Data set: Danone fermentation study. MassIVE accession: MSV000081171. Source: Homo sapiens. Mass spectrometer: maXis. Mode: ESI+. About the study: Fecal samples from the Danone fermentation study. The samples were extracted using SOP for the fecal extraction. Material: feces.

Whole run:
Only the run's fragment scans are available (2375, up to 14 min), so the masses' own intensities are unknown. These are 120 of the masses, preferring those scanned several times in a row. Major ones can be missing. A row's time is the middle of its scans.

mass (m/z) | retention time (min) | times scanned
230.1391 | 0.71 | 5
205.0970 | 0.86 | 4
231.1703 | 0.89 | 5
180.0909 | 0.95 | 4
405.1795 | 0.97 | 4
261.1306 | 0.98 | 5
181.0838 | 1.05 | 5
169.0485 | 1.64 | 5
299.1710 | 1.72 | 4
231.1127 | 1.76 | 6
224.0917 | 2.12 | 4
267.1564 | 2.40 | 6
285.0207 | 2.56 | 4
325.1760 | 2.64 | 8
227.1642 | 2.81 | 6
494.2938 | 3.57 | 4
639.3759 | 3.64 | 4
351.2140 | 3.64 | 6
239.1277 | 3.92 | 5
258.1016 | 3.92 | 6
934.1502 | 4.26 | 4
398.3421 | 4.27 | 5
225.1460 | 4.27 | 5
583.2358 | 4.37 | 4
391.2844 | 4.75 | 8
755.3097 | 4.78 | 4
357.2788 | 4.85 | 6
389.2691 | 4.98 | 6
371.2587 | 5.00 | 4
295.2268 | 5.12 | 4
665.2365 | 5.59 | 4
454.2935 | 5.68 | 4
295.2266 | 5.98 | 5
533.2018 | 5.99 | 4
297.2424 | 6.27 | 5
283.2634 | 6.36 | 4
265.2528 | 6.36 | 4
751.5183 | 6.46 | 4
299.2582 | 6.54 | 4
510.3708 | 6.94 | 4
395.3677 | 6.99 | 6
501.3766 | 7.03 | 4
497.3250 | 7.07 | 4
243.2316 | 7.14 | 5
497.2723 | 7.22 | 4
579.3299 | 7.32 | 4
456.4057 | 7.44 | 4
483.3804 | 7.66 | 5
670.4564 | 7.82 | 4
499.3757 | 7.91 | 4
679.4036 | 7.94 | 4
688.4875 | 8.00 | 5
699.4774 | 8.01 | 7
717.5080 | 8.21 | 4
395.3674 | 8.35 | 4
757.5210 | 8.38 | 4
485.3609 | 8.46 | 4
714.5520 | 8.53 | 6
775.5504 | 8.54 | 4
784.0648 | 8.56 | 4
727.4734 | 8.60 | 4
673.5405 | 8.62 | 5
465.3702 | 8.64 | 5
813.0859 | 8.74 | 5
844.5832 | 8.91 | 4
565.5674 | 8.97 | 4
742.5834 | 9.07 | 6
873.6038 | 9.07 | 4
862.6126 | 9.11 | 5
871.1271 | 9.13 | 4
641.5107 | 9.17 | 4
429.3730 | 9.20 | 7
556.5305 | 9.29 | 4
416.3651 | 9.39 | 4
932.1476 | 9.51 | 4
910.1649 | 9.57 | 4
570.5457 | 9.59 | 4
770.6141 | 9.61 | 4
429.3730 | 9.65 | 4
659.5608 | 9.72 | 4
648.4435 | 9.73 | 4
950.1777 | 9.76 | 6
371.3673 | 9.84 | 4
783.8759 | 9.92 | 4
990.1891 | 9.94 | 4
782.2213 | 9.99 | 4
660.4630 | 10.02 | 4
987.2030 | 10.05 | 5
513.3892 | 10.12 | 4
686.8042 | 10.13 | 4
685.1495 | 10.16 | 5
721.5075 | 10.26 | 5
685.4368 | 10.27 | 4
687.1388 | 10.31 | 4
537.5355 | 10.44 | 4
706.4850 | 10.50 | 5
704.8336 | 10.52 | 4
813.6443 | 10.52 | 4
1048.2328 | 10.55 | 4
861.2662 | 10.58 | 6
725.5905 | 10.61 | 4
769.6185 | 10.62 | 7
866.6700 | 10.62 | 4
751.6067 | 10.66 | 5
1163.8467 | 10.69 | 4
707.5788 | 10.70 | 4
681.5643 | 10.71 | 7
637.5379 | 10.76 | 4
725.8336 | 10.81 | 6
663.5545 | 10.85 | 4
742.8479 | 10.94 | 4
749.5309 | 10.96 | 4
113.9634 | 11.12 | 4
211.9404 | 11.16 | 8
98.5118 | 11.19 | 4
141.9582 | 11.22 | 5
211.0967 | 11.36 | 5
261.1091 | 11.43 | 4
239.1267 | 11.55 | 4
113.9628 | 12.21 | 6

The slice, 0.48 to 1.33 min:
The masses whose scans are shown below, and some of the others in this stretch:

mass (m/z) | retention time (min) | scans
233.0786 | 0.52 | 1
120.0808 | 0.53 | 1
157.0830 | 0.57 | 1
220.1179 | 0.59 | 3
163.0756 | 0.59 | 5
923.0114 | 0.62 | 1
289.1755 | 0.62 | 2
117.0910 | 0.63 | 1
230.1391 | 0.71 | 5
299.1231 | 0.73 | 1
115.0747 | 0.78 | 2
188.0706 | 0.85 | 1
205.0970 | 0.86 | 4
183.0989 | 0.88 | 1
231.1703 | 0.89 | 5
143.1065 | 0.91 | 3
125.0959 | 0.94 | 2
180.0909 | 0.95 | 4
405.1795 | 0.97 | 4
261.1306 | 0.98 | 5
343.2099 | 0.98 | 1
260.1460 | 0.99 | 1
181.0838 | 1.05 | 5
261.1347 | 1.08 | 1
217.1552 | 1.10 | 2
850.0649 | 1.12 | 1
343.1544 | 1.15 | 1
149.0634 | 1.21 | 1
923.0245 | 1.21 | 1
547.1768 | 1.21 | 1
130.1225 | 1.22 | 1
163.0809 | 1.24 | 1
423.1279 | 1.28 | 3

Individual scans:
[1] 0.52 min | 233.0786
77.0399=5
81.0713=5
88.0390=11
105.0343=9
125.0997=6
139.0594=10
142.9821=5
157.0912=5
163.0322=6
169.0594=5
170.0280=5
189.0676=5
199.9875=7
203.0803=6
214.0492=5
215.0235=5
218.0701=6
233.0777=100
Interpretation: Ion formula probably C11H14NaO4+. A better scan would help confirm this.

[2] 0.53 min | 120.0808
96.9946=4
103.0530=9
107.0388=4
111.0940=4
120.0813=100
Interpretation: Ion formula probably C8H10N+.

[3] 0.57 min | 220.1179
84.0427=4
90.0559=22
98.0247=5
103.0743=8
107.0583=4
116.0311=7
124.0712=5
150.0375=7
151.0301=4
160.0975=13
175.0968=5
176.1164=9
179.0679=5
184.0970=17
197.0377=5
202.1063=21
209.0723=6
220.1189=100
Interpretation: Composition C9H18NO5+; not identified further.

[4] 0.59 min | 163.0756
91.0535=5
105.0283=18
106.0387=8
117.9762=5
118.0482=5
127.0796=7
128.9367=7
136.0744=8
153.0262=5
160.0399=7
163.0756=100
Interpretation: Composition C10H11O2+; not identified further. A better scan would help confirm this.

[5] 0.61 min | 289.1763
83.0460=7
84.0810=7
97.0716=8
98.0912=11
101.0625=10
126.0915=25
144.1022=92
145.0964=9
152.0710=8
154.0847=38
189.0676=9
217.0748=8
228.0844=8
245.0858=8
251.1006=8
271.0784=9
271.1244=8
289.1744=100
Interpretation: Fragments with one fitting formula: 145.0964 C6H13N2O2+, 144.1022 C7H14NO2+, 126.0915 C7H12NO+, 84.0810 C5H10N+.

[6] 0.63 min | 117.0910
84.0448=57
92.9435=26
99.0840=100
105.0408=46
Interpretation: C6H13O2+; most likely C6H12O2 as [M+H]+. No structure assigned.

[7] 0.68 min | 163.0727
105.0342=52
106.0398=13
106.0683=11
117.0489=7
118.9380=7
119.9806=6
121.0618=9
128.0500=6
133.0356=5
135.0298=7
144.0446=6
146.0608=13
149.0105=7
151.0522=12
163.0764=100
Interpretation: Precursor loses C2H2O to 121.0618.

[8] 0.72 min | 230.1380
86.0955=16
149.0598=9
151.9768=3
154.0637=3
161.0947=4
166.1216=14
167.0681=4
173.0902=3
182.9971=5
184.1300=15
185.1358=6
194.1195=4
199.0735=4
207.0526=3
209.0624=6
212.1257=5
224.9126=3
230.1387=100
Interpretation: Ion formula probably C11H20NO4+.

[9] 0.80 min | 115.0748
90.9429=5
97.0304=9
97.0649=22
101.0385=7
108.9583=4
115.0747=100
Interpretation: Composition C6H11O2+; not identified further. A better scan would help confirm this.

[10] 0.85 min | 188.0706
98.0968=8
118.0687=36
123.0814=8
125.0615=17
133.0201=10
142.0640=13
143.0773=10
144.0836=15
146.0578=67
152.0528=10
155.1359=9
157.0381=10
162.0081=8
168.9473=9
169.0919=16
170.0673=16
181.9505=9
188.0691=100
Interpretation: Composition C11H10NO2+; not identified further.

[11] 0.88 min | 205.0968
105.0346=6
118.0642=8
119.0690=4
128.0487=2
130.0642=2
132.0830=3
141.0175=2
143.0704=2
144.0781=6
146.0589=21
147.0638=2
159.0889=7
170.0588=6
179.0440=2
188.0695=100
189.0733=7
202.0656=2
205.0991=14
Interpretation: [M+H]+ of C11H12N2O2, probably Tryptophan, NC(Cc1c[nH]c2ccccc12)C(=O)O. Estimated probability 0.87. Class: Indoles and derivatives. A better scan would help confirm this.
Peak formulas, by exact mass:
118.0642 = C8H8N+ (piece *c1c[nH]c2ccccc12)
188.0695 = C11H10NO2+ (NH3 lost)
205.0991 = C11H13N2O2+ precursor
Structure candidates for C11H12N2O2 [M+H]+, most likely first:
Tryptophan, NC(Cc1c[nH]c2ccccc12)C(=O)O, p=87%
not listed, p=13%

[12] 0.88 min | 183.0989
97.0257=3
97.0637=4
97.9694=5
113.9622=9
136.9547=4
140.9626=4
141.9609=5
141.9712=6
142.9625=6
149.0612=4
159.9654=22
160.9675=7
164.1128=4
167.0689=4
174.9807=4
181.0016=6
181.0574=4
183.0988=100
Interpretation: Likely inorganic or metal-containing ion. A better scan would help confirm this. Estimated probability 0.78.

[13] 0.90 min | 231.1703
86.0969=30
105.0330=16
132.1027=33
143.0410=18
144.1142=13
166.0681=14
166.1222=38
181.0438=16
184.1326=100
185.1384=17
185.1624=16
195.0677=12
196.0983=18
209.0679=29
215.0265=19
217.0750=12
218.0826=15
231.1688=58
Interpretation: C11H23N2O3+; most likely C11H22N2O3 as [M+H]+. No structure assigned.

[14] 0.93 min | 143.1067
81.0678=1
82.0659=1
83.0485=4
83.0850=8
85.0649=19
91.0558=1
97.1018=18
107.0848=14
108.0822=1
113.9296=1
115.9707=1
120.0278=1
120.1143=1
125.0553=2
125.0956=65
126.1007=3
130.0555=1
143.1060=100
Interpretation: C8H15O2+; most likely C8H14O2 as [M+H]+. No structure assigned. Estimated probability 0.78.
Peak formulas, by exact mass:
83.0485 = C5H7O+ (C3H8O lost)
83.0850 = C6H11+ (C2H4O2 lost)
85.0649 = C5H9O+ (C3H6O lost)
97.1018 = C7H13+ (CH2O2 lost)
107.0848 = C8H11+ (2 H2O lost)
125.0956 = C8H13O+ (H2O lost)
143.1060 = C8H15O2+ precursor

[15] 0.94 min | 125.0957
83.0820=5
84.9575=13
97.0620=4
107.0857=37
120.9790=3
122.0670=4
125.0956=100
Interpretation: Appears at about the same time as scan 14, and together they fit one molecule, C8H14O2, as [M+H]+ there and [M+H-H2O]+ here. So this ion is probably C8H13O+.
Peak formulas, by exact mass:
107.0857 = C8H11+ (H2O lost)
125.0956 = C8H13O+ precursor

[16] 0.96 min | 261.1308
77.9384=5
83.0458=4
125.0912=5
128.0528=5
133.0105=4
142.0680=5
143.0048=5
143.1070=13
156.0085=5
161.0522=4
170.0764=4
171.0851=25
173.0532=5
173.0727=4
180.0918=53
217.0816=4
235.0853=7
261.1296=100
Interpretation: Ion formula probably C10H22NaO6+. This ion alone may not settle the call.

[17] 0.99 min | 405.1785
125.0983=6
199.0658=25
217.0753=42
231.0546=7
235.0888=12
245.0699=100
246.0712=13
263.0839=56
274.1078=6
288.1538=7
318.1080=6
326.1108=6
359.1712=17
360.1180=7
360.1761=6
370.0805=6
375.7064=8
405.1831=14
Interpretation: Ion formula probably C22H26N2NaO4+. A better scan would help confirm this.

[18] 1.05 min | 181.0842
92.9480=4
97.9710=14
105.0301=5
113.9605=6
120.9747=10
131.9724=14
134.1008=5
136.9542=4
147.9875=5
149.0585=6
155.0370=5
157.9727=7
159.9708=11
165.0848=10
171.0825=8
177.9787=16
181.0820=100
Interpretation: Likely inorganic or metal-containing ion. A better scan would help confirm this. Estimated probability 0.73.

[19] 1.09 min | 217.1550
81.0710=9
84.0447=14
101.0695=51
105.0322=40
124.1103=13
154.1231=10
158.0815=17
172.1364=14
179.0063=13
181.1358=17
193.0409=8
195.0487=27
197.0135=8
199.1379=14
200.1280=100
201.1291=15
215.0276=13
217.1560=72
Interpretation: Precursor loses NH3 to 200.1280, C3H9N to 158.0815. Fragments with one fitting formula: 158.0815 C7H12NO3+, 154.1231 C9H16NO+, 84.0447 C4H6NO+.

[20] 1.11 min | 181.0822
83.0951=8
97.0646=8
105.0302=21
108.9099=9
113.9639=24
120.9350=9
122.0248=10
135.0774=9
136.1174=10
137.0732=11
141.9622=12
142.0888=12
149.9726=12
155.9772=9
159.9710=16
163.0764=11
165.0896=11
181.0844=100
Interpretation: Precursor loses CH2O2 to 135.0774. Fragments with one fitting formula: 97.0646 C6H9O+.

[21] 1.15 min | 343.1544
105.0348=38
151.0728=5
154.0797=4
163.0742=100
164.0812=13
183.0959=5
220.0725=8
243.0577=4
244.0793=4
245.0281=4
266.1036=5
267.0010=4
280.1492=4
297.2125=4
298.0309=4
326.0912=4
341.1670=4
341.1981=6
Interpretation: Tentatively Di(propylene glycol) dibenzoate, CC(COCC(C)OC(=O)c1ccccc1)OC(=O)c1ccccc1 (C20H22O5, [M+H]+).

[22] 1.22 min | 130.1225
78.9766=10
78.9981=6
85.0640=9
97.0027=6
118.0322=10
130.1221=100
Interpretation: Composition C7H16NO+; not identified further.

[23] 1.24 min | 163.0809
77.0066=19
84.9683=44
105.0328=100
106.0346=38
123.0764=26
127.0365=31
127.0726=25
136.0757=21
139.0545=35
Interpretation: Unassigned.

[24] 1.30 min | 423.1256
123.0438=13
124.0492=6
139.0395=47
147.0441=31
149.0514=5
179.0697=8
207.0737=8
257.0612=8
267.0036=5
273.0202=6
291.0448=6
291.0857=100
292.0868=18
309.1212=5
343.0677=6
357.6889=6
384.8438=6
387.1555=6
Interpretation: Ion formula probably C18H24NaO10+. Estimated probability 0.55.
Peak formulas, by exact mass:
123.0438 = C7H7O2+
139.0395 = C7H7O3+
147.0441 = C9H7O2+
179.0697 = C10H11O3+
291.0857 = C15H15O6+

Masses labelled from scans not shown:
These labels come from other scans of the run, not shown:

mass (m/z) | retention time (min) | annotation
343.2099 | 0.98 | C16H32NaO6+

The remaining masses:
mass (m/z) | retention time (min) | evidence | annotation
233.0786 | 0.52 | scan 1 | tentatively C11H14NaO4+
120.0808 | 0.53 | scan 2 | tentatively C8H10N+
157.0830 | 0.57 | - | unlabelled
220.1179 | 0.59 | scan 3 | probably C9H18NO5+
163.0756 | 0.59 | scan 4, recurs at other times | probably C10H11O2+ (perhaps background, or a peak's tail)
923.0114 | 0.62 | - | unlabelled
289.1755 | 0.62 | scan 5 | unlabelled
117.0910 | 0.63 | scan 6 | probably C6H12O2 [M+H]+
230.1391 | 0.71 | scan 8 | tentatively C11H20NO4+
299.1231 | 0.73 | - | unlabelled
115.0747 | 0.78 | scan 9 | probably C6H11O2+
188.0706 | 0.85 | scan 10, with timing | probably [M+H-NH3]+ of the molecule that gives 205.0970 (likely Tryptophan)
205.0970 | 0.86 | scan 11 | likely Tryptophan, C11H12N2O2 [M+H]+
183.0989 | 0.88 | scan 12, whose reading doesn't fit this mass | unlabelled
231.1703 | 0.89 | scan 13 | probably C11H22N2O3 [M+H]+
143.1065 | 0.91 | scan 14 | probably C8H14O2 [M+H]+
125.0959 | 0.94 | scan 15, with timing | probably [M+H-H2O]+ of the molecule that gives 143.1065 (C8H14O2)
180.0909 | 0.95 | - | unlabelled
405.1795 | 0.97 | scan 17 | tentatively C22H26N2NaO4+
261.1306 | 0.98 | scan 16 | tentatively C10H22NaO6+
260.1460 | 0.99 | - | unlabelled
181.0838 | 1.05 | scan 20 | unlabelled
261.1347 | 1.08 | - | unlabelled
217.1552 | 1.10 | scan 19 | unlabelled
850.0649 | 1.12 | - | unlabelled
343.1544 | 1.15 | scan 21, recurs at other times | tentatively Di(propylene glycol) dibenzoate, C20H22O5 [M+H]+, usually a lab contaminant (perhaps background, or a peak's tail)
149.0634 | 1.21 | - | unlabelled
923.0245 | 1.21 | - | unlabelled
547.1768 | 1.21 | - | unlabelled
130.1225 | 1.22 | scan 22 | probably C7H16NO+
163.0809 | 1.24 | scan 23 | unlabelled
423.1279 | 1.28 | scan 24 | tentatively C18H24NaO10+

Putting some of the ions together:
- At 0.86 min, 2 masses probably come from one molecule, likely Tryptophan (C11H12N2O2): 205.0970 [M+H]+ and 188.0706 [M+H-NH3]+.
- At 0.91 min, 2 masses probably come from one molecule, C8H14O2: 143.1065 [M+H]+ and 125.0959 [M+H-H2O]+.